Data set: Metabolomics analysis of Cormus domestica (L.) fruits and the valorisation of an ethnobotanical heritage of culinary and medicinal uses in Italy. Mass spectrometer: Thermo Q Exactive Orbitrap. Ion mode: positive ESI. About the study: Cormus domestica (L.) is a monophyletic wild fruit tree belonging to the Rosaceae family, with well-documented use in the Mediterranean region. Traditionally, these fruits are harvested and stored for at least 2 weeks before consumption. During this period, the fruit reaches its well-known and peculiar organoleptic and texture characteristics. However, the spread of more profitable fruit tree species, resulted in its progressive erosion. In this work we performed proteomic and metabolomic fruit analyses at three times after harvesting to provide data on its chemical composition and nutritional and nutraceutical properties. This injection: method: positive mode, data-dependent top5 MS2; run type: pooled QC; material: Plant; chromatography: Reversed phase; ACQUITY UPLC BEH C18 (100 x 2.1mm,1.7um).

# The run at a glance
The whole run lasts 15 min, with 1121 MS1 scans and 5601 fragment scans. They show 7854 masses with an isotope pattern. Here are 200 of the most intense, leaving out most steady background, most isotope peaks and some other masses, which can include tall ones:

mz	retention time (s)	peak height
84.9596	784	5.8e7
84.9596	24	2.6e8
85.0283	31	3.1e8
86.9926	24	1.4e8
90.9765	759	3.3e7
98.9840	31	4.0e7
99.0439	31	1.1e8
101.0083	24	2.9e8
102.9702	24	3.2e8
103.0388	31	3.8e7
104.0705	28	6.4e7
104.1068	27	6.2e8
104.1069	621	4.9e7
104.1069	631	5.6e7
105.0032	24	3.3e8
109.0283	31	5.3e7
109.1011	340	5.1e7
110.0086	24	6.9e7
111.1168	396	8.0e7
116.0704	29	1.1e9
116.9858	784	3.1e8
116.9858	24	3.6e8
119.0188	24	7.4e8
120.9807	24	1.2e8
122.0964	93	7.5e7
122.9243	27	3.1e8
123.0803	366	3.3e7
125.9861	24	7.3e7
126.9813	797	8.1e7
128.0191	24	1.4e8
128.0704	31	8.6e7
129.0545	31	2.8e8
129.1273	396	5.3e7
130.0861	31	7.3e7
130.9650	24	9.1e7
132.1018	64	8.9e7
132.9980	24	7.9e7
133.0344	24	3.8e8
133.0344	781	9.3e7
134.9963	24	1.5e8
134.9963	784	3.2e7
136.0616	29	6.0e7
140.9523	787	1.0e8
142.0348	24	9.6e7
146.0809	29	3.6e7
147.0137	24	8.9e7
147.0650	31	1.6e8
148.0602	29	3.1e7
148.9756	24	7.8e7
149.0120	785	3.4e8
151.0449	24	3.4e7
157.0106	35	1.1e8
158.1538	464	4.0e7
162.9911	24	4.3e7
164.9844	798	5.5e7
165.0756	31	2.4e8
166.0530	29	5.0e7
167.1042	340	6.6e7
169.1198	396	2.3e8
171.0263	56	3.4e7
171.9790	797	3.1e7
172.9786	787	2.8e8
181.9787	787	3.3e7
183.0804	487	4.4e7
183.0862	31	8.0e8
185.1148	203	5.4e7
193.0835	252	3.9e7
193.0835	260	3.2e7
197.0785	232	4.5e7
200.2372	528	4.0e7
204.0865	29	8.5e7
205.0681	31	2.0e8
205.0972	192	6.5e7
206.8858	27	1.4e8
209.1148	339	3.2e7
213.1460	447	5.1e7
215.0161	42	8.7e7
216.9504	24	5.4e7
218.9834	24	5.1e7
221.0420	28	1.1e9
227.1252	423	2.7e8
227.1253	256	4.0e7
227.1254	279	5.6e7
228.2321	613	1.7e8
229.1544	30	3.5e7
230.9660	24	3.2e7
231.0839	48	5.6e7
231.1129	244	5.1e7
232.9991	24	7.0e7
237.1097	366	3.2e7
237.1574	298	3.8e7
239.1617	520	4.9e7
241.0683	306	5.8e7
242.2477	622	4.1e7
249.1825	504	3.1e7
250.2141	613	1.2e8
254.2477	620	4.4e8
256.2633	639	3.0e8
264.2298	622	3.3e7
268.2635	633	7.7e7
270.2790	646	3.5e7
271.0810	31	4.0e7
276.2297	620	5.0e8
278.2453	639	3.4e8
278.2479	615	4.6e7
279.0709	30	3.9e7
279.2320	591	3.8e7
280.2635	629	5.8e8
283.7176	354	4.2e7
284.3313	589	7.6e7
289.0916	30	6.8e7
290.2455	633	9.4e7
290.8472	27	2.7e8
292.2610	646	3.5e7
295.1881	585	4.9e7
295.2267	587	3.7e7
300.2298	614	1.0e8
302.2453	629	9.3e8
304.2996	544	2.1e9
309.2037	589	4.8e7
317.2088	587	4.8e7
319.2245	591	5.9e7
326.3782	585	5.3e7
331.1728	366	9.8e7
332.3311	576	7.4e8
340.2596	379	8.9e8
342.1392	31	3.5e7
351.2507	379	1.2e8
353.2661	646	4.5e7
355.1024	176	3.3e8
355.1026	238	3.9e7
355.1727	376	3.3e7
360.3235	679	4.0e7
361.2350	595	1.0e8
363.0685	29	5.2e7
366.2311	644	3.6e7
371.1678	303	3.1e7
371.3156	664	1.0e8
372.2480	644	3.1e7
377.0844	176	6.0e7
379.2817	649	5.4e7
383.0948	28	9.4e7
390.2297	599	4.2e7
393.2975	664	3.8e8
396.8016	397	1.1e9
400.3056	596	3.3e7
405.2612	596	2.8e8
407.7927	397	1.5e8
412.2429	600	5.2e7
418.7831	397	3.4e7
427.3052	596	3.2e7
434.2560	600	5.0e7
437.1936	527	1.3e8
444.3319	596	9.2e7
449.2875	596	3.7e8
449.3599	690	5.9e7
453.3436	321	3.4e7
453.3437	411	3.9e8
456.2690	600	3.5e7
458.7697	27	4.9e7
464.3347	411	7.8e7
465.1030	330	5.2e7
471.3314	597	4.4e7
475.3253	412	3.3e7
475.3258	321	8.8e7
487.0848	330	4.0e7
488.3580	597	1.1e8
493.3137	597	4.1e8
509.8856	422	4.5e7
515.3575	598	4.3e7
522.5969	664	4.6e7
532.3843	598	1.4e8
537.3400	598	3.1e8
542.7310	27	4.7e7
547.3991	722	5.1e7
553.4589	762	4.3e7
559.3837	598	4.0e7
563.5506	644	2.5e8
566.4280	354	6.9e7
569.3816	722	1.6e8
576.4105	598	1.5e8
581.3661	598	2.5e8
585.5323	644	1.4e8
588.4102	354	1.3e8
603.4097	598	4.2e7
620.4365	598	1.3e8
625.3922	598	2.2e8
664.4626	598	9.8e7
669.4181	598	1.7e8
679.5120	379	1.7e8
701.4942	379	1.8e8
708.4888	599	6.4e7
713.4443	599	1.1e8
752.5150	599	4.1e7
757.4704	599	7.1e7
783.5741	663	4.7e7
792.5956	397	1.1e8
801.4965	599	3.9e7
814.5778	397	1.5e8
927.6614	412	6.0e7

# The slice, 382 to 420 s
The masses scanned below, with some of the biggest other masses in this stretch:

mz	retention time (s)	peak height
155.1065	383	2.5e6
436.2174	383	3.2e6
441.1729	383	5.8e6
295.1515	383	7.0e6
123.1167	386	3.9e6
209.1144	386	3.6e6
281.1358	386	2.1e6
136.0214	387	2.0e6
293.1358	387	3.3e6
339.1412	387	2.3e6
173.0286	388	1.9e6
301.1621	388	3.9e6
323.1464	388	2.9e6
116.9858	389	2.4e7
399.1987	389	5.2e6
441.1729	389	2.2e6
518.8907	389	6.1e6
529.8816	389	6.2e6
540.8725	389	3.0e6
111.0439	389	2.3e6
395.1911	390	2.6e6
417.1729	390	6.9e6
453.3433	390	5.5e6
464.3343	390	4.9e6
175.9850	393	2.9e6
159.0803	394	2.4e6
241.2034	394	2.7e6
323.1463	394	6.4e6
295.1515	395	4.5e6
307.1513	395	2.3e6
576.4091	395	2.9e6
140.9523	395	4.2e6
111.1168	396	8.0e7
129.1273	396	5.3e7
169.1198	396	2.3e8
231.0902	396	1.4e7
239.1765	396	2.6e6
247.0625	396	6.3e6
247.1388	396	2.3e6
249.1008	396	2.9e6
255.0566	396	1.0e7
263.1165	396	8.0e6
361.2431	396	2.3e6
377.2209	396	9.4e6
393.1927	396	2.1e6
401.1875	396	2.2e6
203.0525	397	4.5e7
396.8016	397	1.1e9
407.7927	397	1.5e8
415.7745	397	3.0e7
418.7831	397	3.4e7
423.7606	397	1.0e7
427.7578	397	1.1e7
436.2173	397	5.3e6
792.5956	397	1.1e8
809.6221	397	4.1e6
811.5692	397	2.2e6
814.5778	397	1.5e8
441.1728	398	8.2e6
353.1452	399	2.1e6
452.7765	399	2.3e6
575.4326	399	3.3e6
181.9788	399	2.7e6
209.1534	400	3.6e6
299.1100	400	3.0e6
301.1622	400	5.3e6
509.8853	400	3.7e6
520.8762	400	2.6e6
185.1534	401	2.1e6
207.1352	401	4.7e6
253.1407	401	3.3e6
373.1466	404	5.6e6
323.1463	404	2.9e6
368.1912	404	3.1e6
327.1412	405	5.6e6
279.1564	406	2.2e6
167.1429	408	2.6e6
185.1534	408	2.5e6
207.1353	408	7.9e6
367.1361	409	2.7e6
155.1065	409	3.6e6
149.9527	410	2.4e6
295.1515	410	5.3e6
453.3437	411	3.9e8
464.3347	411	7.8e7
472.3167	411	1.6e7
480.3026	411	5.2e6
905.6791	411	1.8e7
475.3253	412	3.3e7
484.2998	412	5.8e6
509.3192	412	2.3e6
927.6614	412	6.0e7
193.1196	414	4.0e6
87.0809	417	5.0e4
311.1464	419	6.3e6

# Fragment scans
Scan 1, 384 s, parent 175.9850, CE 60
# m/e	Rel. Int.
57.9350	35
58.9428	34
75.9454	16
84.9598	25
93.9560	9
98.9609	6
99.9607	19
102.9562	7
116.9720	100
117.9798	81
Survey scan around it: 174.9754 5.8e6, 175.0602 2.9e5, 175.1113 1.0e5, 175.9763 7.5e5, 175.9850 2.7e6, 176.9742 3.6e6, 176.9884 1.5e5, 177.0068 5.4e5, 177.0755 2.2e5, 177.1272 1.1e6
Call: Likely inorganic or metal-containing ion.

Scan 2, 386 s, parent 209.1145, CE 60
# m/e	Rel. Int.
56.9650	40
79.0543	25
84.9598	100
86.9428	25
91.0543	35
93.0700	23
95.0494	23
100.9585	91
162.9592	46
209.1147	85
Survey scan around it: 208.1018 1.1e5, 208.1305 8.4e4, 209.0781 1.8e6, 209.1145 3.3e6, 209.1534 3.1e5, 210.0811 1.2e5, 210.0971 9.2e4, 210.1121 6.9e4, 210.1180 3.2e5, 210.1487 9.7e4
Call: Best ion formula, uncertain: C10H18NaO3+.

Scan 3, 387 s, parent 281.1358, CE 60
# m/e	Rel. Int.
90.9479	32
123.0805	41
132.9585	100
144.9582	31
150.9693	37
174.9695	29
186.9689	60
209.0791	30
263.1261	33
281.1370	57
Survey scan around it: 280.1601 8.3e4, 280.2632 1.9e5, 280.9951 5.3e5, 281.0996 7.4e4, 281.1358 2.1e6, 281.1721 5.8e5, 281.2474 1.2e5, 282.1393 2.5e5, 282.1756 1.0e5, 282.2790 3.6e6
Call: Best ion formula, uncertain: C13H22NaO5+. This spectrum alone may not be enough to confirm it. Much of the strong signal is not assigned to this ion.

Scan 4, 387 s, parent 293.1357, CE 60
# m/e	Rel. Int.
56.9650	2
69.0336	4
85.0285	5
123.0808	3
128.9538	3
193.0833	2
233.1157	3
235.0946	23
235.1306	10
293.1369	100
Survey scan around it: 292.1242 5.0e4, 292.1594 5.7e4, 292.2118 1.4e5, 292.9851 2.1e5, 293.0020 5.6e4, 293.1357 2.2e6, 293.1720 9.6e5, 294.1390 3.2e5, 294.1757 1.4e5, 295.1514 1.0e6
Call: Best ion formula, uncertain: C14H22NaO5+.
Peak assignments: 69.0336: C4H5O+ | 85.0285: C4H5O2+ | 123.0808: C8H11O+ | 193.0833: C9H14NaO3+ | 233.1157: C12H18NaO3+ (C2H4O2 lost) | 235.0946: C11H16NaO4+ (C3H6O lost) | 235.1306: C12H20NaO3+ (C2H2O2 lost) | 293.1369: C14H22NaO5+ (precursor)

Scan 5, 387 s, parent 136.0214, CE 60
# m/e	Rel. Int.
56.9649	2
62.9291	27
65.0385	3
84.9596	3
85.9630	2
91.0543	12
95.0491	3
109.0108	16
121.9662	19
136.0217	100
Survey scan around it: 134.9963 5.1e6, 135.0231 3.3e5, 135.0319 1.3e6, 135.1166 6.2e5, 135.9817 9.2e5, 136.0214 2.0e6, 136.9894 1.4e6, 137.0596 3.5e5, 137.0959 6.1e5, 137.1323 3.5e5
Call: Best ion formula, uncertain: C7H6NS+.

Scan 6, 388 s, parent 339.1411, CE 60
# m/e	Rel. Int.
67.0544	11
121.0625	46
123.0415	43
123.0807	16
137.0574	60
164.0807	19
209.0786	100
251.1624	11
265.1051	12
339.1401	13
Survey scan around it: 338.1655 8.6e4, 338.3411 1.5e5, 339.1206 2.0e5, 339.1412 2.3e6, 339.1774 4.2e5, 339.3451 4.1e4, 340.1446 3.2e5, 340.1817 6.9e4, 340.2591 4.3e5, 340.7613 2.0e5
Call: C15H24NaO7+; most likely C15H24O7 as [M+Na]+. No structure assigned.
Peak assignments: 67.0544: C5H7+ | 121.0625: C6H10NaO+ | 123.0415: C5H8NaO2+ | 123.0807: C8H11O+ | 137.0574: C6H10NaO2+ | 209.0786: C9H14NaO4+ | 251.1624: C13H24NaO3+ (C2O4 lost) | 265.1051: C12H18NaO5+ (C3H6O2 lost) | 339.1401: C15H24NaO7+ (precursor)

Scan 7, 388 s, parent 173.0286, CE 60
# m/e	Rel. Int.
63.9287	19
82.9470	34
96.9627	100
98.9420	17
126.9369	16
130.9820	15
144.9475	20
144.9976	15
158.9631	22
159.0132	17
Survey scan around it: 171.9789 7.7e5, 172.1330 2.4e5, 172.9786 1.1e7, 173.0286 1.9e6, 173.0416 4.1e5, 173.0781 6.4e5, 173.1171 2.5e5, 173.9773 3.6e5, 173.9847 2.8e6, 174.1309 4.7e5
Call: Likely inorganic or metal-containing ion. The spectrum may be mixed.

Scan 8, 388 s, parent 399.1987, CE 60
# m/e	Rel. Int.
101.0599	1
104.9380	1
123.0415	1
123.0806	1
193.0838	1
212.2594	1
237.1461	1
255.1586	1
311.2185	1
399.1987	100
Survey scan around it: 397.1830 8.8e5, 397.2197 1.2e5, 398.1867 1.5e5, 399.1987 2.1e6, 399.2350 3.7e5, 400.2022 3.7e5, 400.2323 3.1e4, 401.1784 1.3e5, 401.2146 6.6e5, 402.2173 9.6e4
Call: Best ion formula, uncertain: C18H32NaO8+.
Peak assignments: 101.0599: C5H9O2+ | 123.0415: C5H8NaO2+ | 123.0806: C8H11O+ | 193.0838: C9H14NaO3+ | 237.1461: C12H22NaO3+ | 255.1586: C14H23O4+ | 399.1987: C18H32NaO8+ (precursor)

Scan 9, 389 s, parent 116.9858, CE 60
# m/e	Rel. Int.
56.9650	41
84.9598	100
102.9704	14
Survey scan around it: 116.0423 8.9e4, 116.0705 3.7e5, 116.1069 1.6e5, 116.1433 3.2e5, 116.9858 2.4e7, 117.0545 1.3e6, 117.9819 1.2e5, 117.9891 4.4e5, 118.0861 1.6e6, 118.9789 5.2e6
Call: Likely inorganic or metal-containing ion.

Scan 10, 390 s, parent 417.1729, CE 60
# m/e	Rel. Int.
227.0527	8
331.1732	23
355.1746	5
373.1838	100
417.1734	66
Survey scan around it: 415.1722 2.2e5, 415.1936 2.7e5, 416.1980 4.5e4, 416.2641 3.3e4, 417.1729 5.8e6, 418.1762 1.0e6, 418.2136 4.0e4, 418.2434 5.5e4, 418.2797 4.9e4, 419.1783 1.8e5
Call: C17H30NaO10+; most likely C17H30O10 as [M+Na]+. No structure assigned. Likely class: Fatty Acyls.
Peak assignments: 227.0527: C8H12NaO6+ | 331.1732: C14H28NaO7+ (C3H2O3 lost) | 373.1838: C16H30NaO8+ (CO2 lost) | 417.1734: C17H30NaO10+ (precursor)

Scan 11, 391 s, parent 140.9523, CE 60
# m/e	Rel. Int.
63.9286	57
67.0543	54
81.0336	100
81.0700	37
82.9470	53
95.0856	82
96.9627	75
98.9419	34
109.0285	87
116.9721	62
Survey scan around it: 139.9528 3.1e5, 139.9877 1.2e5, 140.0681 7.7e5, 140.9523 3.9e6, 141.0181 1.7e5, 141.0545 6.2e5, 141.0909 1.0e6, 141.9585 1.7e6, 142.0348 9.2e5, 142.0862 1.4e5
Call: Mass differences fit C2H2O to 98.9419, CO2 to 96.9627. No formula scored well. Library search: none.

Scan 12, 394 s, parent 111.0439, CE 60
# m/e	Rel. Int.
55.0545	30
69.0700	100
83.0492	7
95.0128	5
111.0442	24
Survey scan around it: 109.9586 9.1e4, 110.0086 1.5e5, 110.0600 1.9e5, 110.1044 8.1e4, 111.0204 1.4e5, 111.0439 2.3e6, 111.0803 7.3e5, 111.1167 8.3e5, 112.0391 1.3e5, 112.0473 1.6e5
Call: Best ion formula, uncertain: C6H7O2+. Much of the strong signal is not assigned to this ion.

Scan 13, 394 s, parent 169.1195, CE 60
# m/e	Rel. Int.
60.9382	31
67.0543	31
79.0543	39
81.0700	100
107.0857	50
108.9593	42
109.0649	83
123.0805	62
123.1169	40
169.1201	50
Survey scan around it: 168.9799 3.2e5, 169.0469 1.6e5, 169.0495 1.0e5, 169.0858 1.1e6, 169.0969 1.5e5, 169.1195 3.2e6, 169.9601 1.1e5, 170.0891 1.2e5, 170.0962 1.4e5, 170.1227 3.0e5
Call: Small ions: 123.0805 C8H11O+, 109.0649 C7H9O+. No formula scored well. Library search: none.

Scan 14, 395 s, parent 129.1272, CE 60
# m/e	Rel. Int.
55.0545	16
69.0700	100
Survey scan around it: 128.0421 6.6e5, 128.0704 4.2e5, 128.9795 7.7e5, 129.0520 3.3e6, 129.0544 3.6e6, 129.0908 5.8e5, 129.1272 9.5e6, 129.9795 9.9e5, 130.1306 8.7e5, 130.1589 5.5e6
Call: C8H17O+; most likely C8H16O as [M+H]+. No structure assigned.
Peak assignments: 55.0545: C4H7+ (C4H10O lost) | 69.0700: C5H9+ (C3H8O lost)

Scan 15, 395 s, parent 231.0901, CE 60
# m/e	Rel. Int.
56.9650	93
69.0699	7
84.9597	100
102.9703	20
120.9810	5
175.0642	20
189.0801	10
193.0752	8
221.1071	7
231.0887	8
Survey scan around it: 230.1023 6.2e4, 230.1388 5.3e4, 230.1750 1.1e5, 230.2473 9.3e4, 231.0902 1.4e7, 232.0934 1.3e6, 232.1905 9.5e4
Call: Reads as calcium adduct ion (CaC9H19O4+).

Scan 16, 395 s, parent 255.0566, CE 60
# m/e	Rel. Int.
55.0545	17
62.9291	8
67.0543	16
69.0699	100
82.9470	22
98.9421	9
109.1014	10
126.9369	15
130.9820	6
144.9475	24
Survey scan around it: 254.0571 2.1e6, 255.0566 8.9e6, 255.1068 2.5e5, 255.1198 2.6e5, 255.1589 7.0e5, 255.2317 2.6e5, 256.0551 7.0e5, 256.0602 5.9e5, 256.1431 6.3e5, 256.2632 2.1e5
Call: Small ions: 55.0545 C4H7+. Ranked ion formulas (unconfirmed): C16H12ClO+, score 0.44; C8H16ClN2O3S+, score 0.18. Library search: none.

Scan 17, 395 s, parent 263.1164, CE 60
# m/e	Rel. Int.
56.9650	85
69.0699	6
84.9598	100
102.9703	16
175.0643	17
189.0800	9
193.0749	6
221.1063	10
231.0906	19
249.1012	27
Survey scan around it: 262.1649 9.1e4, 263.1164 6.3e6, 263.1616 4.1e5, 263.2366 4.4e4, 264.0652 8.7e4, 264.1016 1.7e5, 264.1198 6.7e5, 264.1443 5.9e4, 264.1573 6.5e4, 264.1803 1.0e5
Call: Reads as calcium adduct ion (CaC10H23O5+).

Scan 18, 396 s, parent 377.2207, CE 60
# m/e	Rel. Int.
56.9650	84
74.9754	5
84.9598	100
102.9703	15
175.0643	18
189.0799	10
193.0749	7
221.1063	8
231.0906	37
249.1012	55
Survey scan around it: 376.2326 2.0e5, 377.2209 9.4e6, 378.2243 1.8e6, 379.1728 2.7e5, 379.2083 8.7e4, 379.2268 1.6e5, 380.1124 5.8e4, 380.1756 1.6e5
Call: Reads as calcium adduct ion (CaC17H37O6+).

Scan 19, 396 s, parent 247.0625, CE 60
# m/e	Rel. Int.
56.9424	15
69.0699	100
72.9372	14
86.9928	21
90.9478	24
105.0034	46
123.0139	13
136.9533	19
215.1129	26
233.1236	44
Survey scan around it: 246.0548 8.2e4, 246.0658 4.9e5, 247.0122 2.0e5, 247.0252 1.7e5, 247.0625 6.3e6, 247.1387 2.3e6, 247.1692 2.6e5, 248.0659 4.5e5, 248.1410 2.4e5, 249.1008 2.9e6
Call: Small ions: 69.0699 C5H9+. No formula scored well. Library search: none.

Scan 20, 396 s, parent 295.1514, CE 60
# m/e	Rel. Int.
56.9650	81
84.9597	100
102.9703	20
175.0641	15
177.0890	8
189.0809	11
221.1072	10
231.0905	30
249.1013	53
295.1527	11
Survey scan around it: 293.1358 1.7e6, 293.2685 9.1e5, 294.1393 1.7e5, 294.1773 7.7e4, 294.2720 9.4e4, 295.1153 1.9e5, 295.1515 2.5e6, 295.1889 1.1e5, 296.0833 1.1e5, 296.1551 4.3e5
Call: Best ion formula, uncertain: C14H24NaO5+. This ion alone may not settle the call. Much of the strong signal is not assigned to this ion.

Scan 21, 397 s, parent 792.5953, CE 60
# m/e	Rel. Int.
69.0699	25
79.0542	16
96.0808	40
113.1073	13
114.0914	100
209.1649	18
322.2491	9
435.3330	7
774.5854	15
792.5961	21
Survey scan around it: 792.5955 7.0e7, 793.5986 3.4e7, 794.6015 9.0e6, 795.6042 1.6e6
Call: Best ion formula, uncertain: C42H78N7O7+.
Peak assignments: 69.0699: C5H9+ | 79.0542: C6H7+ | 96.0808: C6H10N+ | 113.1073: C6H13N2+ | 114.0914: C6H12NO+ | 209.1649: C12H21N2O+ | 322.2491: C18H32N3O2+ | 774.5854: C42H76N7O6+ (H2O lost) | 792.5961: C42H78N7O7+ (precursor)
Possible structures for C42H77N7O7 [M+H]+ (probability): O=C1CCCCCNC(=O)CCCCCNC(=O)CCCCCNC(=O)CCCCCNC(=O)CCCCCNC(=O)CCCCCNC(=O)CCCCCN1, p=0.38 | other, p=0.62

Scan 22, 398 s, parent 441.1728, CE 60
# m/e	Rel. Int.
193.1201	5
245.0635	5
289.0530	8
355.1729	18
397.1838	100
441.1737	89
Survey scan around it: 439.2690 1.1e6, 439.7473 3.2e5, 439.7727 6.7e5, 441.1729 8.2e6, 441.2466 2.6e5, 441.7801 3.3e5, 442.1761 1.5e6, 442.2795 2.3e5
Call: C19H30NaO10+; most likely C19H30O10 as [M+Na]+. No structure assigned.
Peak assignments: 193.1201: C10H18NaO2+ | 245.0635: C8H14NaO7+ | 289.0530: C9H14NaO9+ | 355.1729: C16H28NaO7+ (C3H2O3 lost) | 397.1838: C18H30NaO8+ (CO2 lost) | 441.1737: C19H30NaO10+ (precursor)

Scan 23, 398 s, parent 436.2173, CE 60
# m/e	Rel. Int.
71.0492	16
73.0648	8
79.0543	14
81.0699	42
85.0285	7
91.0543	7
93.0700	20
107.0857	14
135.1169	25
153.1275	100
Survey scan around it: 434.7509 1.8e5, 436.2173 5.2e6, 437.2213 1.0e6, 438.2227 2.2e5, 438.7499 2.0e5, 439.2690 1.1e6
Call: Appears at about the same time as scan 22, and together they fit one molecule, C19H30O10, as [M+Na]+ there and [M+NH4]+ here. That would make the ion C19H34NO10+.
Peak assignments: 71.0492: C4H7O+ | 73.0648: C4H9O+ | 79.0543: C6H7+ | 81.0699: C6H9+ | 85.0285: C4H5O2+ | 91.0543: C7H7+ | 93.0700: C7H9+ | 107.0857: C8H11+ | 135.1169: C10H15+ | 153.1275: C10H17O+

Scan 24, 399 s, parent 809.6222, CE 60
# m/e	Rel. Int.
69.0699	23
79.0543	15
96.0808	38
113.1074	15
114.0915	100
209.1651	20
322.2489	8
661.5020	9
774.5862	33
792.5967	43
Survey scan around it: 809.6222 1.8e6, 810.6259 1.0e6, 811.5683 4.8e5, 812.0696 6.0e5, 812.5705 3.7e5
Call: Elutes with scan 21, and the two masses fit one molecule, C42H77N7O7, as [M+H]+ there and [M+NH4]+ here. So this ion is probably C42H81N8O7+.
Peak assignments: 69.0699: C5H9+ | 79.0543: C6H7+ | 96.0808: C6H10N+ | 113.1074: C6H13N2+ | 114.0915: C6H12NO+ | 209.1651: C12H21N2O+ | 322.2489: C18H32N3O2+ | 661.5020: C36H65N6O5+ | 774.5862: C42H76N7O6+ (H2O + NH3 lost) | 792.5967: C42H78N7O7+ (NH3 lost)
Possible structures for C42H77N7O7 [M+NH4]+ (probability): O=C1CCCCCNC(=O)CCCCCNC(=O)CCCCCNC(=O)CCCCCNC(=O)CCCCCNC(=O)CCCCCNC(=O)CCCCCN1, p=0.23 | other, p=0.77

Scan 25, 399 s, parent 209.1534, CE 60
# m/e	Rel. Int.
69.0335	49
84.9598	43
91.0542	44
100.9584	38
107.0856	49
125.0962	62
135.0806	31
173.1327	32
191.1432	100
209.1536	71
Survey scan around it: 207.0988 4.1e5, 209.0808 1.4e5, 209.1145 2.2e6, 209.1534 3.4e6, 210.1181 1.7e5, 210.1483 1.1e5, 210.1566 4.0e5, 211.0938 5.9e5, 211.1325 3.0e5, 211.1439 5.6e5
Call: C13H21O2+; most likely C13H20O2 as [M+H]+. No structure assigned.
Peak assignments: 69.0335: C4H5O+ | 91.0542: C7H7+ | 107.0856: C8H11+ | 125.0962: C8H13O+ (C5H8O lost) | 135.0806: C9H11O+ (C4H10O lost) | 173.1327: C13H17+ (2 H2O lost) | 191.1432: C13H19O+ (H2O lost) | 209.1536: C13H21O2+ (precursor)

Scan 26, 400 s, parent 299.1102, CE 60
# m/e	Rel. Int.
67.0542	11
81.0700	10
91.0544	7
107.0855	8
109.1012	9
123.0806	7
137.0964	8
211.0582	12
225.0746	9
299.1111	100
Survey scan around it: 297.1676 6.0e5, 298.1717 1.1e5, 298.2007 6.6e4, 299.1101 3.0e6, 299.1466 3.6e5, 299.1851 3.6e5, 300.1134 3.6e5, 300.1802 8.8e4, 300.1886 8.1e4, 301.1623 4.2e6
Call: [M+Na]+ of C12H20O7; a weak lead is Triethyl citrate, CCOC(=O)CC(O)(CC(=O)OCC)C(=O)OCC or something close to it. A better scan would help confirm this.
Peak assignments: 67.0542: C5H7+ | 81.0700: C6H9+ | 91.0544: C7H7+ | 107.0855: C8H11+ | 109.1012: C8H13+ | 123.0806: C8H11O+ | 137.0964: C9H13O+ | 211.0582: C8H12NaO5+ (C4H8O2 lost) | 299.1111: C12H20NaO7+ (precursor)
Possible structures for C12H20O7 [M+Na]+ (probability): Triethyl citrate, CCOC(=O)CC(O)(CC(=O)OCC)C(=O)OCC, p=0.27 | other, p=0.73

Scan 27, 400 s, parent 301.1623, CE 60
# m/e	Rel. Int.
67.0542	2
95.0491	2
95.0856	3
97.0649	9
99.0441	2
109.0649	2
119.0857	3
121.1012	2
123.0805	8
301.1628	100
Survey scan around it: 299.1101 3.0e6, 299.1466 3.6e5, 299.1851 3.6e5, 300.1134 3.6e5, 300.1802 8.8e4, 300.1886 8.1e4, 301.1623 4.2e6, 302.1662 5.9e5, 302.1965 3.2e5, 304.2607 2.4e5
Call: Small ions: 123.0805 C8H11O+, 121.1012 C9H13+, 119.0857 C9H11+, 109.0649 C7H9O+, 99.0441 C5H7O2+, 97.0649 C6H9O+, 95.0856 C7H11+, 95.0491 C6H7O+, 67.0542 C5H7+. Ranked ion formulas (unconfirmed): C19H25OS+, score 0.11. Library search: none.

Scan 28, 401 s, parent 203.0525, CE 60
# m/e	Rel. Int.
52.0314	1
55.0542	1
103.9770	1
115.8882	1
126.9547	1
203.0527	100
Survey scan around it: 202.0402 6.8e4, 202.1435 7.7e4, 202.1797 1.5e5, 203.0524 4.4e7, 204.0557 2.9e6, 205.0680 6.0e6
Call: Ion formula C6H12NaO6+; adduct and structure open. A better scan would help confirm this.

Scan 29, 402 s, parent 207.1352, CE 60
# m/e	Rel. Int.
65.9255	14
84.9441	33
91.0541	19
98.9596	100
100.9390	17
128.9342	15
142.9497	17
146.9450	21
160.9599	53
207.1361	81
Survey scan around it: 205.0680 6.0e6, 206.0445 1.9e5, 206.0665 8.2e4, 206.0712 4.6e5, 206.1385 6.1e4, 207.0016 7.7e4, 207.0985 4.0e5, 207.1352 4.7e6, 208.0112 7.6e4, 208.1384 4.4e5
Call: Best ion formula, uncertain: C11H20NaO2+. Much of the strong signal is not assigned to this ion.

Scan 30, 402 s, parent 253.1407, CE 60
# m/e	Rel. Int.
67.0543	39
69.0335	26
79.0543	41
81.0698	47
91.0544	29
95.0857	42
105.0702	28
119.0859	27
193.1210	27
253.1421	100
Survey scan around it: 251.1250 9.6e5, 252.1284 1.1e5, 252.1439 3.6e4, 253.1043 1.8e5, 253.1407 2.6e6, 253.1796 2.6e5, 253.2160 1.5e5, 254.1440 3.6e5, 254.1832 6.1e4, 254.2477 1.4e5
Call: C12H22NaO4+; most likely C12H22O4 as [M+Na]+. No structure assigned. A better scan would help confirm this.
Peak assignments: 67.0543: C5H7+ | 69.0335: C4H5O+ | 79.0543: C6H7+ | 81.0698: C6H9+ | 91.0544: C7H7+ | 95.0857: C7H11+ | 105.0702: C8H9+ | 119.0859: C9H11+ | 193.1210: C10H18NaO2+ (C2H4O2 lost) | 253.1421: C12H22NaO4+ (precursor)

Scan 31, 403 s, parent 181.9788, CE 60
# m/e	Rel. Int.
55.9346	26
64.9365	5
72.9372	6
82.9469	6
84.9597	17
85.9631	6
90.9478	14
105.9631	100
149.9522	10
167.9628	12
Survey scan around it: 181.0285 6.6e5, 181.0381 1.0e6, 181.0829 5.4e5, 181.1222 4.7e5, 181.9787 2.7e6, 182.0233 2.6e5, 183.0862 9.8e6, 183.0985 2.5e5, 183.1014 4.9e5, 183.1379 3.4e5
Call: Likely inorganic or metal-containing ion.

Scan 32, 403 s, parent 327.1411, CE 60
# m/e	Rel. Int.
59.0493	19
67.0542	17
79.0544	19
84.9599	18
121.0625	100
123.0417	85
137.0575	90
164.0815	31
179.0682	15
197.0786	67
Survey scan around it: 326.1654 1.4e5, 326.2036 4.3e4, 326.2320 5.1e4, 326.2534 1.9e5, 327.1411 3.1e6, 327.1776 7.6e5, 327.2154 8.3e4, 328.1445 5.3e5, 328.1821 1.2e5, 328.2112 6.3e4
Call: C14H24NaO7+; most likely C14H24O7 as [M+Na]+. No structure assigned.
Peak assignments: 59.0493: C3H7O+ | 67.0542: C5H7+ | 79.0544: C6H7+ | 121.0625: C6H10NaO+ | 123.0417: C5H8NaO2+ | 137.0575: C6H10NaO2+ | 179.0682: C8H12NaO3+ | 197.0786: C8H14NaO4+

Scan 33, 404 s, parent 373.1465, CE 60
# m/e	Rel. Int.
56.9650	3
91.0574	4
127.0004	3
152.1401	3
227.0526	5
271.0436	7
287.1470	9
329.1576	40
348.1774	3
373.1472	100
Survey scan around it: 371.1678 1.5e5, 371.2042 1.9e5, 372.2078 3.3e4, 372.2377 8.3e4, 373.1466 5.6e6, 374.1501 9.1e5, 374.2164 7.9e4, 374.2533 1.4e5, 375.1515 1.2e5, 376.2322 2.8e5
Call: C15H26NaO9+; most likely C15H26O9 as [M+Na]+. No structure assigned. Likely class: Fatty Acyls.
Peak assignments: 127.0004: C3H4NaO4+ | 227.0526: C8H12NaO6+ | 271.0436: C9H12NaO8+ | 287.1470: C12H24NaO6+ (C3H2O3 lost) | 329.1576: C14H26NaO7+ (CO2 lost) | 373.1472: C15H26NaO9+ (precursor)
Possible structures for C15H26O9 [M+Na]+ (probability): CCCCCCOC1OC(COC(=O)CC(=O)O)C(O)C(O)C1O (in silico), p=0.20 | other, p=0.80

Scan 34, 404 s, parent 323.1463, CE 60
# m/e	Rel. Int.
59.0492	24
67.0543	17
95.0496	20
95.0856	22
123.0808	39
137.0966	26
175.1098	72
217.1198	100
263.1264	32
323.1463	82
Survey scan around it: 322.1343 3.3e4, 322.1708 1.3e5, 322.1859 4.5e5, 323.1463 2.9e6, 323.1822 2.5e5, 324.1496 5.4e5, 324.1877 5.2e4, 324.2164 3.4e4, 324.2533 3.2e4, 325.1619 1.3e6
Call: C15H24NaO6+; most likely C15H24O6 as [M+Na]+. No structure assigned.
Peak assignments: 59.0492: C3H7O+ | 67.0543: C5H7+ | 95.0496: C6H7O+ | 95.0856: C7H11+ | 123.0808: C8H11O+ | 137.0966: C9H13O+ | 175.1098: C10H16NaO+ | 217.1198: C12H18NaO2+ | 263.1264: C13H20NaO4+ (C2H4O2 lost) | 323.1463: C15H24NaO6+ (precursor)

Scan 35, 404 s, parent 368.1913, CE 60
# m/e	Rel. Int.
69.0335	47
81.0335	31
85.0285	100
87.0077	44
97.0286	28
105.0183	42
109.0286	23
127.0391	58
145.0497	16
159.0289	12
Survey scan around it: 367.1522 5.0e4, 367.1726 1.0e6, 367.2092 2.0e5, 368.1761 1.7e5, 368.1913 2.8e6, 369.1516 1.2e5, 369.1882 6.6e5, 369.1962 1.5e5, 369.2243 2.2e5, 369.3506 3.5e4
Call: Appears at about the same time as scan 33, and together they fit one molecule, C15H26O9, as [M+Na]+ there and [M+NH4]+ here. So this ion is probably C15H30NO9+.
Peak assignments: 69.0335: C4H5O+ | 81.0335: C5H5O+ | 85.0285: C4H5O2+ | 87.0077: C3H3O3+ | 97.0286: C5H5O2+ | 105.0183: C3H5O4+ | 109.0286: C6H5O2+ | 127.0391: C6H7O3+ | 145.0497: C6H9O4+ | 159.0289: C6H7O5+
Possible structures for C15H26O9 [M+NH4]+ (probability): CCCCCCOC1OC(COC(=O)CC(=O)O)C(O)C(O)C1O (in silico), p=0.18 | other, p=0.82

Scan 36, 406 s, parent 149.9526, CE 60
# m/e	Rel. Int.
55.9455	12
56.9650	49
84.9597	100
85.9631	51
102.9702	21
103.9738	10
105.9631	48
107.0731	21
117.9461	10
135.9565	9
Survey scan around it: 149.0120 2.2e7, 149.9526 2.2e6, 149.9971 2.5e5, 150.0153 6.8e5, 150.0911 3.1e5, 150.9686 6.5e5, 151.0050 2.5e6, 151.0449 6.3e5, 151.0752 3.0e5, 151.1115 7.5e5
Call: Likely inorganic or metal-containing ion.

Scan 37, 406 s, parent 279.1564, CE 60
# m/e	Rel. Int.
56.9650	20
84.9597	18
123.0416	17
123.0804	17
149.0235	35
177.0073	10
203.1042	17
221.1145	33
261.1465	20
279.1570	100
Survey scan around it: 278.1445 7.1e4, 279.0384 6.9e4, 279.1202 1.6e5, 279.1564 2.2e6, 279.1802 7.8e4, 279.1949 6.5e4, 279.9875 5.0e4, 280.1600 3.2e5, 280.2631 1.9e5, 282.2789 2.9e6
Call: C14H24NaO4+; most likely C14H24O4 as [M+Na]+. No structure assigned.
Peak assignments: 123.0416: C5H8NaO2+ | 123.0804: C8H11O+ | 203.1042: C11H16NaO2+ (C3H8O2 lost) | 221.1145: C11H18NaO3+ (C3H6O lost) | 261.1465: C14H22NaO3+ (H2O lost) | 279.1570: C14H24NaO4+ (precursor)

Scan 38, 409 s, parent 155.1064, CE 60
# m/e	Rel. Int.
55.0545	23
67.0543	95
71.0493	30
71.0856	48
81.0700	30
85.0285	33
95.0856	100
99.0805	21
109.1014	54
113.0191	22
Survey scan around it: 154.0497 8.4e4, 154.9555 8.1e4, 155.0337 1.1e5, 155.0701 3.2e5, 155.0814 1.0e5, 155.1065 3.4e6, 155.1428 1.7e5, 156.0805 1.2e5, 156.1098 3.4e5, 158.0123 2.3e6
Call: Ion formula C9H15O2+; adduct and structure open.
Peak assignments: 55.0545: C4H7+ | 67.0543: C5H7+ (C4H8O2 lost) | 71.0493: C4H7O+ (C5H8O lost) | 71.0856: C5H11+ (C4H4O2 lost) | 81.0700: C6H9+ (C3H6O2 lost) | 85.0285: C4H5O2+ (C5H10 lost) | 95.0856: C7H11+ (C2H4O2 lost) | 99.0805: C6H11O+ (C3H4O lost) | 109.1014: C8H13+ (CH2O2 lost)
Possible structures (probability): 5-pentyl-3H-furan-2-one, CCCCCC1=CCC(=O)O1 as [M+H]+, p=0.09 | 4-oxononanoic acid, CCCCCC(=O)CCC(=O)O as [M+H-H2O]+, p=0.06 | other, p=0.85

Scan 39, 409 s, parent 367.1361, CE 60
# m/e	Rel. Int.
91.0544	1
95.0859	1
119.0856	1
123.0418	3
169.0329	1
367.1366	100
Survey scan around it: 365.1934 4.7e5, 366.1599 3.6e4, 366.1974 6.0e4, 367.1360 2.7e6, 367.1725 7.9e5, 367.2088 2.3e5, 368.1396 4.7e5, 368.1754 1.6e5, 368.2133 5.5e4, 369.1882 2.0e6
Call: Ion formula C16H24NaO8+; adduct and structure open.
Peak assignments: 91.0544: C7H7+ | 95.0859: C7H11+ | 119.0856: C9H11+ | 123.0418: C5H8NaO2+ | 367.1366: C16H24NaO8+ (precursor)
Possible structures for C16H24O8 [M+Na]+ (probability): CC(CCc1ccc(O)c(O)c1)OC1OC(CO)C(O)C(O)C1O, p=0.05 | CC(CCc1ccc(O)cc1O)OC1OC(CO)C(O)C(O)C1O, p=0.04 | CC(=O)OCC(OC(C)=O)C(C)(C(=O)O)C(C=C(C)C)OC(C)=O (in silico), p=0.03 | other, p=0.88

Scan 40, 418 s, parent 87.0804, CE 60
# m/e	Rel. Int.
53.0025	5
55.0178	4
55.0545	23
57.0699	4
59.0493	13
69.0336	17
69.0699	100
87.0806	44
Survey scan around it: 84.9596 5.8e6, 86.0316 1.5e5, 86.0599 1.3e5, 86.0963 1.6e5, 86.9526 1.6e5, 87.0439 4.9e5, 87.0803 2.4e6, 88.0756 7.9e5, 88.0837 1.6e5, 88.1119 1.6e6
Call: C5H11O+; most likely C5H10O as [M+H]+. No structure assigned. A better scan would help confirm this.
Peak assignments: 55.0545: C4H7+ (CH4O lost) | 57.0699: C4H9+ (CH2O lost) | 59.0493: C3H7O+ (C2H4 lost) | 69.0699: C5H9+ (H2O lost) | 87.0806: C5H11O+ (precursor)
Possible structures for C5H10O [M+H]+ (probability): Cyclopentanol, OC1CCCC1, p=0.23 | 2-Methyltetrahydrofuran, CC1CCCO1, p=0.05 | Isoprenol, C=C(C)CCO, p=0.04 | Tetrahydropyran, C1CCOCC1, p=0.03 | other, p=0.65

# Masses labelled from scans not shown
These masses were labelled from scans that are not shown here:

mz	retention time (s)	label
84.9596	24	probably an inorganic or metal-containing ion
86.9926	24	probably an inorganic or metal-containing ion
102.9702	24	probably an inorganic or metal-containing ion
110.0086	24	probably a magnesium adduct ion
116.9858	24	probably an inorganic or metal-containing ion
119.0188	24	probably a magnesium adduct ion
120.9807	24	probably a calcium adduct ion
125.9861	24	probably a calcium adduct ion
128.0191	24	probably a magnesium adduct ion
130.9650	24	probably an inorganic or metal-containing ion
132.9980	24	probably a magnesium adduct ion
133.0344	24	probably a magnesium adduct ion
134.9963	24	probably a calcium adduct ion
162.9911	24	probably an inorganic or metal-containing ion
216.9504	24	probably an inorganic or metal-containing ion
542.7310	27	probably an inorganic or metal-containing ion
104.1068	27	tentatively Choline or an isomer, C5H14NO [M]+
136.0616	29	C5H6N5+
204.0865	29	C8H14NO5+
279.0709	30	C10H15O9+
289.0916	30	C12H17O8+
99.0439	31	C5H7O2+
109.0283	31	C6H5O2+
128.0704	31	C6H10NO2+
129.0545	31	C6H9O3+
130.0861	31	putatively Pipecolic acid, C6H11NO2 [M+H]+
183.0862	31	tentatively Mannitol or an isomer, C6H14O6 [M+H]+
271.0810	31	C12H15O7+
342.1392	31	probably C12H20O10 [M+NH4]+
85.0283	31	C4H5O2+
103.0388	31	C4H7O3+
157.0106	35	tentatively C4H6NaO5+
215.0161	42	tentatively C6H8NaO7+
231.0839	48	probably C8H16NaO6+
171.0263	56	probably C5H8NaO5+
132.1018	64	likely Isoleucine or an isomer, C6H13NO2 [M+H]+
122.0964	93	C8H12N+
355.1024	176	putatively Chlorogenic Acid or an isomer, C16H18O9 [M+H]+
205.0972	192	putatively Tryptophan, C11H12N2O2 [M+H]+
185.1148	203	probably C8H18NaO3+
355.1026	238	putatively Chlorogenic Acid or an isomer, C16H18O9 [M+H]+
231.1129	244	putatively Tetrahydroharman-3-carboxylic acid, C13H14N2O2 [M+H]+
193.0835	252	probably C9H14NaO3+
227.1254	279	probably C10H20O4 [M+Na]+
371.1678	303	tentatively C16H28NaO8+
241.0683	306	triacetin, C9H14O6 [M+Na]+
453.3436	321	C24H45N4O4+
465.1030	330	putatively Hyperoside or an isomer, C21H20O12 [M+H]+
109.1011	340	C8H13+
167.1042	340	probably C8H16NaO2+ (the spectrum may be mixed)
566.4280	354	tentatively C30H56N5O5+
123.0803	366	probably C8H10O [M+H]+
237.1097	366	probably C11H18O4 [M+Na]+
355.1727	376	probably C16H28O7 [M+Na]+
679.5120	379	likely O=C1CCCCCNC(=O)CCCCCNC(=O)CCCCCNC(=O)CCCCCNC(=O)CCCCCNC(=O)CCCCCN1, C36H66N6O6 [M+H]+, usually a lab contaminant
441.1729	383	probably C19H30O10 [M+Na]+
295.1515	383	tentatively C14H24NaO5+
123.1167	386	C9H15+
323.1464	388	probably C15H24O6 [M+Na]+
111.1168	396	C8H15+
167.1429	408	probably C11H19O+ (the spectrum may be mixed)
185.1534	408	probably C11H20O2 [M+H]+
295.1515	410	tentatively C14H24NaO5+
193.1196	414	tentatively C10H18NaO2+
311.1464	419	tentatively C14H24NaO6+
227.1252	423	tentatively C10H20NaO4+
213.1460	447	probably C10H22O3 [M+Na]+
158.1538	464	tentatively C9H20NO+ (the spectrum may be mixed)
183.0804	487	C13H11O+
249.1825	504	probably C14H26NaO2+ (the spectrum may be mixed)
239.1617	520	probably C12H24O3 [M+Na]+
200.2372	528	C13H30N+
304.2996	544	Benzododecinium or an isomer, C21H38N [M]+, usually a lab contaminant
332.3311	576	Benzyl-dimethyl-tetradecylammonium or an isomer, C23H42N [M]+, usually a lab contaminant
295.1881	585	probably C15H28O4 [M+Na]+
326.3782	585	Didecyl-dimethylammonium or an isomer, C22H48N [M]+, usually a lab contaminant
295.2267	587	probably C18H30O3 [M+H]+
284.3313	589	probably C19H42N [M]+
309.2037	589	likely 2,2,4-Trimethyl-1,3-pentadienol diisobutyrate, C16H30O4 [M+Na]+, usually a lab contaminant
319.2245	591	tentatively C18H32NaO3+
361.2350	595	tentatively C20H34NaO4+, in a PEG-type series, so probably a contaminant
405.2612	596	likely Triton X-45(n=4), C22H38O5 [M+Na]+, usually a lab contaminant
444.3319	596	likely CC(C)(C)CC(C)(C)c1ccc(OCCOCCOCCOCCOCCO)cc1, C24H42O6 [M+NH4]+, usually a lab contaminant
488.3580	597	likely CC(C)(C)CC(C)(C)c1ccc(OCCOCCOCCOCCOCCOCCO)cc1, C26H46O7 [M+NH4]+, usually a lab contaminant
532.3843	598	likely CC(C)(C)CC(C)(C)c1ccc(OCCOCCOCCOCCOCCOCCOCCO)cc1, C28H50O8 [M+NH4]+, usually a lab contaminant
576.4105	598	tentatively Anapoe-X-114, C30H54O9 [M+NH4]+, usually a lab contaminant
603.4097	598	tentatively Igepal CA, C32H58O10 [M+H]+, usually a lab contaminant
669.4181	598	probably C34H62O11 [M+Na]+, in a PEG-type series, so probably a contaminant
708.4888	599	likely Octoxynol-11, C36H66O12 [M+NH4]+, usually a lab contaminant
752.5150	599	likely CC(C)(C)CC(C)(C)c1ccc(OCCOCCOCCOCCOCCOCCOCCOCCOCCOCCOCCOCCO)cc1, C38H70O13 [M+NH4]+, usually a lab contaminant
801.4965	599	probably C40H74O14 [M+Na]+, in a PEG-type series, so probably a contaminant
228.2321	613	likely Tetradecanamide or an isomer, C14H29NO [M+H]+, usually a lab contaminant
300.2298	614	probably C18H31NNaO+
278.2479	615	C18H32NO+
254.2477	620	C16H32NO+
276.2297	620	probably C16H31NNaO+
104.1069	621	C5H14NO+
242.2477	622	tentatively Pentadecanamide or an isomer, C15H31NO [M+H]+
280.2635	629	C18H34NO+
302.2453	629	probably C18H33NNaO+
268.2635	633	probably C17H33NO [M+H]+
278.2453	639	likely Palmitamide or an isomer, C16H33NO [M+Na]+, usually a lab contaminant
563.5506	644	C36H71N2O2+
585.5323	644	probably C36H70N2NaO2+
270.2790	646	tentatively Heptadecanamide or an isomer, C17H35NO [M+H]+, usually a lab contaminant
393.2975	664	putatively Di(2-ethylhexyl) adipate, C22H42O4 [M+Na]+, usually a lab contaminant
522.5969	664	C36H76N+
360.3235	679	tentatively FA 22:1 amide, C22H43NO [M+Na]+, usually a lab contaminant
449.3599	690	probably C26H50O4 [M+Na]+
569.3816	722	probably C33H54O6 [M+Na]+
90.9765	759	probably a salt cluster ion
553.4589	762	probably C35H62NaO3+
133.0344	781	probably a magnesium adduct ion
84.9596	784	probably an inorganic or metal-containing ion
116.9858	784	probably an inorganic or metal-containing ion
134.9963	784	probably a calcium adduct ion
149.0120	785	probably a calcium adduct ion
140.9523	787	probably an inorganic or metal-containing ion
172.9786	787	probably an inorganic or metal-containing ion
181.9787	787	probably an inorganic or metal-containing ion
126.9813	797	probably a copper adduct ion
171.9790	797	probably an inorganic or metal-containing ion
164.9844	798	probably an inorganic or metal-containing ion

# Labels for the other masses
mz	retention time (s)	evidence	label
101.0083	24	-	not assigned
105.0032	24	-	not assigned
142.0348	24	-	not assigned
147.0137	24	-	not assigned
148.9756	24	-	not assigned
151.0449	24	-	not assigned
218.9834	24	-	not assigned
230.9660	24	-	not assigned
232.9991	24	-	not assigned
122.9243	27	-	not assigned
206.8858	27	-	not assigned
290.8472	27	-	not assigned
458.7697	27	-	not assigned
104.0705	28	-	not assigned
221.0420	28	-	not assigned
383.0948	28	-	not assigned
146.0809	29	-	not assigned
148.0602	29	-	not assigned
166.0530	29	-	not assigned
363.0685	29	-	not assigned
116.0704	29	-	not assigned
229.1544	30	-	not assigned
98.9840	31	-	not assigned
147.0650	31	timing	probably [M+H-2H2O]+ of the molecule that gives 183.0862 (tentatively Mannitol or an isomer)
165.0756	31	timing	probably [M+H-H2O]+ of the molecule that gives 183.0862 (tentatively Mannitol or an isomer)
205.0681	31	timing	probably [M+Na]+ of the molecule that gives 183.0862 (tentatively Mannitol or an isomer)
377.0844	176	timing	probably [M+Na]+ of the molecule that gives 355.1024 (putatively Chlorogenic Acid or an isomer)
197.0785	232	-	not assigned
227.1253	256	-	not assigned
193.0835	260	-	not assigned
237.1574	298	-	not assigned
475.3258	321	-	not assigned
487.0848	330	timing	probably [M+Na]+ of the molecule that gives 465.1030 (putatively Hyperoside or an isomer)
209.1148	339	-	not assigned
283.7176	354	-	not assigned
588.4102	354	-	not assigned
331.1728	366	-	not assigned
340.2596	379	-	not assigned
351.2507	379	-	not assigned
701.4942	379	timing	probably [M+Na]+ of the molecule that gives 679.5120 (C36H66N6O6), usually a lab contaminant
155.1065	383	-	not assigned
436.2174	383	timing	probably [M+NH4]+ of the molecule that gives 441.1729 (C19H30O10)
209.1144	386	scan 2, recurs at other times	tentatively C10H18NaO3+ (perhaps background, or a peak's tail)
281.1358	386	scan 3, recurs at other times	tentatively C13H22NaO5+ (the spectrum may be mixed) (perhaps background, or a peak's tail)
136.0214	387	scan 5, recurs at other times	tentatively C7H6NS+ (perhaps background, or a peak's tail)
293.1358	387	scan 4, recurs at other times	tentatively C14H22NaO5+ (perhaps background, or a peak's tail)
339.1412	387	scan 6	probably C15H24O7 [M+Na]+
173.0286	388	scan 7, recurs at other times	probably an inorganic or metal-containing ion (perhaps background, or a peak's tail)
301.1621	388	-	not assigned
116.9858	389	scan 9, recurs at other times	probably an inorganic or metal-containing ion (perhaps background, or a peak's tail)
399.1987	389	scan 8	tentatively C18H32NaO8+
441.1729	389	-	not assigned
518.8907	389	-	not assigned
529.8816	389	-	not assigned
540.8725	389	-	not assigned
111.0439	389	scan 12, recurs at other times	tentatively C6H7O2+ (the spectrum may be mixed) (perhaps background, or a peak's tail)
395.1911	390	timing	probably [M+H]+ of the molecule that gives 417.1729 (C17H30O10)
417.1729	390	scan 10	probably C17H30O10 [M+Na]+
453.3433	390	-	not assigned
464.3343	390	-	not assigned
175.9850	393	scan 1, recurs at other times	probably an inorganic or metal-containing ion (perhaps background, or a peak's tail)
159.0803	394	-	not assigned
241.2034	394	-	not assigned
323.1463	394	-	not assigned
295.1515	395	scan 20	tentatively C14H24NaO5+ (the spectrum may be mixed)
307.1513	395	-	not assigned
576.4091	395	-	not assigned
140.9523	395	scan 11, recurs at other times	not assigned (perhaps background, or a peak's tail)
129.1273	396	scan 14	probably C8H16O [M+H]+
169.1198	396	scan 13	not assigned
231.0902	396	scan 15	probably a calcium adduct ion
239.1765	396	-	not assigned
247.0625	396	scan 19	not assigned
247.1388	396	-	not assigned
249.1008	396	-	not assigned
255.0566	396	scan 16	not assigned
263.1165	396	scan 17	probably a calcium adduct ion
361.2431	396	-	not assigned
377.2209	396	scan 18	probably a calcium adduct ion
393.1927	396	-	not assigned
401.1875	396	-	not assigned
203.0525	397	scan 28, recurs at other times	probably C6H12NaO6+ (perhaps background, or a peak's tail)
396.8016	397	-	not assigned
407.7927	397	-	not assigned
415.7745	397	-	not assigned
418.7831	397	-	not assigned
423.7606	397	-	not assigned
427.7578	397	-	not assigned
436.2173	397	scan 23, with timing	probably [M+NH4]+ of the molecule that gives 441.1728 (C19H30O10)
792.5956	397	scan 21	tentatively C42H78N7O7+, which with 814.5778 and 809.6221 fits [M+H]+ of C42H77N7O7
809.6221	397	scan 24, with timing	probably [M+NH4]+ of the molecule that gives 792.5956 (tentatively C42H77N7O7)
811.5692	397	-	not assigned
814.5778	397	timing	probably [M+Na]+ of the molecule that gives 792.5956 (tentatively C42H77N7O7)
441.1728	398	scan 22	probably C19H30O10 [M+Na]+
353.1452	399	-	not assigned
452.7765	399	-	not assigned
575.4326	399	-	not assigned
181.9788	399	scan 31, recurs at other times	probably an inorganic or metal-containing ion (perhaps background, or a peak's tail)
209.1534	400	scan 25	probably C13H20O2 [M+H]+
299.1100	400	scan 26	tentatively Triethyl citrate or an isomer, C12H20O7 [M+Na]+, usually a lab contaminant
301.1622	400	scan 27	not assigned
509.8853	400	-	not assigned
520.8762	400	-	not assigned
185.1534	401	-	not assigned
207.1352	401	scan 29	tentatively C11H20NaO2+ (the spectrum may be mixed)
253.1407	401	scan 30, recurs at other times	probably C12H22O4 [M+Na]+ (perhaps background, or a peak's tail)
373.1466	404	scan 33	probably C15H26O9 [M+Na]+
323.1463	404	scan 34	probably C15H24O6 [M+Na]+
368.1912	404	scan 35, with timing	probably [M+NH4]+ of the molecule that gives 373.1466 (C15H26O9)
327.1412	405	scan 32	probably C14H24O7 [M+Na]+
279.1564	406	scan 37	probably C14H24O4 [M+Na]+
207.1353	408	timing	probably [M+Na]+ of the molecule that gives 185.1534 (C11H20O2)
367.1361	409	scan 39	C16H24NaO8+
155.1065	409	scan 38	C9H15O2+
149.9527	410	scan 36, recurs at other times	probably an inorganic or metal-containing ion (perhaps background, or a peak's tail)
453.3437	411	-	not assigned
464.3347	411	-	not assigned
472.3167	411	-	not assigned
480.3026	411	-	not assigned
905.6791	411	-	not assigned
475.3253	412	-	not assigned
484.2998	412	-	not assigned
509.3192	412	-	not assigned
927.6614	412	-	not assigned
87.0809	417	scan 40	probably C5H10O [M+H]+
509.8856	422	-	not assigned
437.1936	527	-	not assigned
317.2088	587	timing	probably [M+Na]+ of the molecule that gives 295.2267 (C18H30O3)
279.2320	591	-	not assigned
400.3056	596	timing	probably [M+NH4]+ of the molecule that gives 405.2612 (likely Triton X-45(n=4)), usually a lab contaminant
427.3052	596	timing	probably [M+H]+ of the molecule that gives 444.3319 (likely CC(C)(C)CC(C)(C)c1ccc(OCCOCCOCCOCCOCCO)cc1), usually a lab contaminant
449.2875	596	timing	probably [M+Na]+ of the molecule that gives 444.3319 (likely CC(C)(C)CC(C)(C)c1ccc(OCCOCCOCCOCCOCCO)cc1), usually a lab contaminant
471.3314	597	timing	probably [M+H]+ of the molecule that gives 488.3580 (C26H46O7), usually a lab contaminant
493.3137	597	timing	probably [M+Na]+ of the molecule that gives 488.3580 (C26H46O7), usually a lab contaminant
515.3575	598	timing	probably [M+H]+ of the molecule that gives 532.3843 (C28H50O8), usually a lab contaminant
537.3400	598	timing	probably [M+Na]+ of the molecule that gives 532.3843 (C28H50O8), usually a lab contaminant
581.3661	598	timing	probably [M+Na]+ of the molecule that gives 576.4105 (tentatively Anapoe-X-114), usually a lab contaminant
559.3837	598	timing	probably [M+H]+ of the molecule that gives 576.4105 (tentatively Anapoe-X-114), usually a lab contaminant
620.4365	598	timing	probably [M+NH4]+ of the molecule that gives 603.4097 (tentatively Igepal CA), usually a lab contaminant
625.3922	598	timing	probably [M+Na]+ of the molecule that gives 603.4097 (tentatively Igepal CA), usually a lab contaminant
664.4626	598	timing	probably [M+NH4]+ of the molecule that gives 669.4181 (C34H62O11), in a PEG-type series, so probably a contaminant
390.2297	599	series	probably a PEG-type polymer or detergent, one of a series 44.026 Da apart in neutral mass
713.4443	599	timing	probably [M+Na]+ of the molecule that gives 708.4888 (likely Octoxynol-11), usually a lab contaminant
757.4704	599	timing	probably [M+Na]+ of the molecule that gives 752.5150 (C38H70O13), usually a lab contaminant
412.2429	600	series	probably a PEG-type polymer or detergent, one of a series 44.026 Da apart in neutral mass
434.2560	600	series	probably a PEG-type polymer or detergent, one of a series 44.026 Da apart in neutral mass
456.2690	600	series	probably a PEG-type polymer or detergent, one of a series 44.026 Da apart in neutral mass
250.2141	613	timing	probably [M+Na]+ of the molecule that gives 228.2321 (likely Tetradecanamide or an isomer), usually a lab contaminant
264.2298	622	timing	probably [M+Na]+ of the molecule that gives 242.2477 (tentatively Pentadecanamide or an isomer)
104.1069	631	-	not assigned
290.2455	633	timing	probably [M+Na]+ of the molecule that gives 268.2635 (C17H33NO)
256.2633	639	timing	probably [M+H]+ of the molecule that gives 278.2453 (likely Palmitamide or an isomer), usually a lab contaminant
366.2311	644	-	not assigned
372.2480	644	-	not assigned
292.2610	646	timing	probably [M+Na]+ of the molecule that gives 270.2790 (tentatively Heptadecanamide or an isomer), usually a lab contaminant
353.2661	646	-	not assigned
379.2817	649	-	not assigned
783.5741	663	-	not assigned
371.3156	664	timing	probably [M+H]+ of the molecule that gives 393.2975 (putatively Di(2-ethylhexyl) adipate), usually a lab contaminant
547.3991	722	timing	probably [M+H]+ of the molecule that gives 569.3816 (C33H54O6)

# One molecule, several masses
- At 31 s, 4 masses probably come from one molecule, tentatively Mannitol or an isomer (C6H14O6): 183.0862 [M+H]+, 205.0681 [M+Na]+, 165.0756 [M+H-H2O]+ and 147.0650 [M+H-2H2O]+.
- At 176 s, 2 masses probably come from one molecule, putatively Chlorogenic Acid or an isomer (C16H18O9): 355.1024 [M+H]+ and 377.0844 [M+Na]+.
- At 330 s, 2 masses probably come from one molecule, putatively Hyperoside or an isomer (C21H20O12): 465.1030 [M+H]+ and 487.0848 [M+Na]+.
- At 379 s, 2 masses probably come from one molecule, likely O=C1CCCCCNC(=O)CCCCCNC(=O)CCCCCNC(=O)CCCCCNC(=O)CCCCCNC(=O)CCCCCN1 (C36H66N6O6), usually a lab contaminant: 679.5120 [M+H]+ and 701.4942 [M+Na]+.
- At 383 s, 2 masses probably come from one molecule, C19H30O10: 441.1729 [M+Na]+ and 436.2174 [M+NH4]+.
- At 390 s, 2 masses probably come from one molecule, C17H30O10: 417.1729 [M+Na]+ and 395.1911 [M+H]+.
- At 397 s, 3 masses probably come from one molecule, C42H77N7O7: 792.5956 [M+H]+, 814.5778 [M+Na]+ and 809.6221 [M+NH4]+.
- At 398 s, 2 masses probably come from one molecule, C19H30O10: 441.1728 [M+Na]+ and 436.2173 [M+NH4]+.
- At 404 s, 2 masses probably come from one molecule, C15H26O9: 373.1466 [M+Na]+ and 368.1912 [M+NH4]+.
- At 408 s, 2 masses probably come from one molecule, C11H20O2: 185.1534 [M+H]+ and 207.1353 [M+Na]+.
- At 587 s, 2 masses probably come from one molecule, C18H30O3: 295.2267 [M+H]+ and 317.2088 [M+Na]+.
- At 596 s, 2 masses probably come from one molecule, likely Triton X-45(n=4) (C22H38O5), usually a lab contaminant: 405.2612 [M+Na]+ and 400.3056 [M+NH4]+.
- At 596 s, 3 masses probably come from one molecule, likely CC(C)(C)CC(C)(C)c1ccc(OCCOCCOCCOCCOCCO)cc1 (C24H42O6), usually a lab contaminant: 444.3319 [M+NH4]+, 427.3052 [M+H]+ and 449.2875 [M+Na]+.
- At 597 s, 3 masses probably come from one molecule, likely CC(C)(C)CC(C)(C)c1ccc(OCCOCCOCCOCCOCCOCCO)cc1 (C26H46O7), usually a lab contaminant: 488.3580 [M+NH4]+, 471.3314 [M+H]+ and 493.3137 [M+Na]+.
- At 598 s, 3 masses probably come from one molecule, likely CC(C)(C)CC(C)(C)c1ccc(OCCOCCOCCOCCOCCOCCOCCO)cc1 (C28H50O8), usually a lab contaminant: 532.3843 [M+NH4]+, 515.3575 [M+H]+ and 537.3400 [M+Na]+.
- At 598 s, 3 masses probably come from one molecule, tentatively Anapoe-X-114 (C30H54O9), usually a lab contaminant: 576.4105 [M+NH4]+, 559.3837 [M+H]+ and 581.3661 [M+Na]+.
- At 598 s, 3 masses probably come from one molecule, tentatively Igepal CA (C32H58O10), usually a lab contaminant: 603.4097 [M+H]+, 625.3922 [M+Na]+ and 620.4365 [M+NH4]+.
- At 598 s, 2 masses probably come from one molecule, C34H62O11, in a PEG-type series, so probably a contaminant: 669.4181 [M+Na]+ and 664.4626 [M+NH4]+.
- At 599 s, 2 masses probably come from one molecule, likely Octoxynol-11 (C36H66O12), usually a lab contaminant: 708.4888 [M+NH4]+ and 713.4443 [M+Na]+.
- At 599 s, 2 masses probably come from one molecule, likely CC(C)(C)CC(C)(C)c1ccc(OCCOCCOCCOCCOCCOCCOCCOCCOCCOCCOCCOCCO)cc1 (C38H70O13), usually a lab contaminant: 752.5150 [M+NH4]+ and 757.4704 [M+Na]+.
- At 613 s, 2 masses probably come from one molecule, likely Tetradecanamide or an isomer (C14H29NO), usually a lab contaminant: 228.2321 [M+H]+ and 250.2141 [M+Na]+.
- At 622 s, 2 masses probably come from one molecule, tentatively Pentadecanamide or an isomer (C15H31NO): 242.2477 [M+H]+ and 264.2298 [M+Na]+.
- At 633 s, 2 masses probably come from one molecule, C17H33NO: 268.2635 [M+H]+ and 290.2455 [M+Na]+.
- At 639 s, 2 masses probably come from one molecule, likely Palmitamide or an isomer (C16H33NO), usually a lab contaminant: 278.2453 [M+Na]+ and 256.2633 [M+H]+.
- At 646 s, 2 masses probably come from one molecule, tentatively Heptadecanamide or an isomer (C17H35NO), usually a lab contaminant: 270.2790 [M+H]+ and 292.2610 [M+Na]+.
- At 664 s, 2 masses probably come from one molecule, putatively Di(2-ethylhexyl) adipate (C22H42O4), usually a lab contaminant: 393.2975 [M+Na]+ and 371.3156 [M+H]+.
- At 722 s, 2 masses probably come from one molecule, C33H54O6: 569.3816 [M+Na]+ and 547.3991 [M+H]+.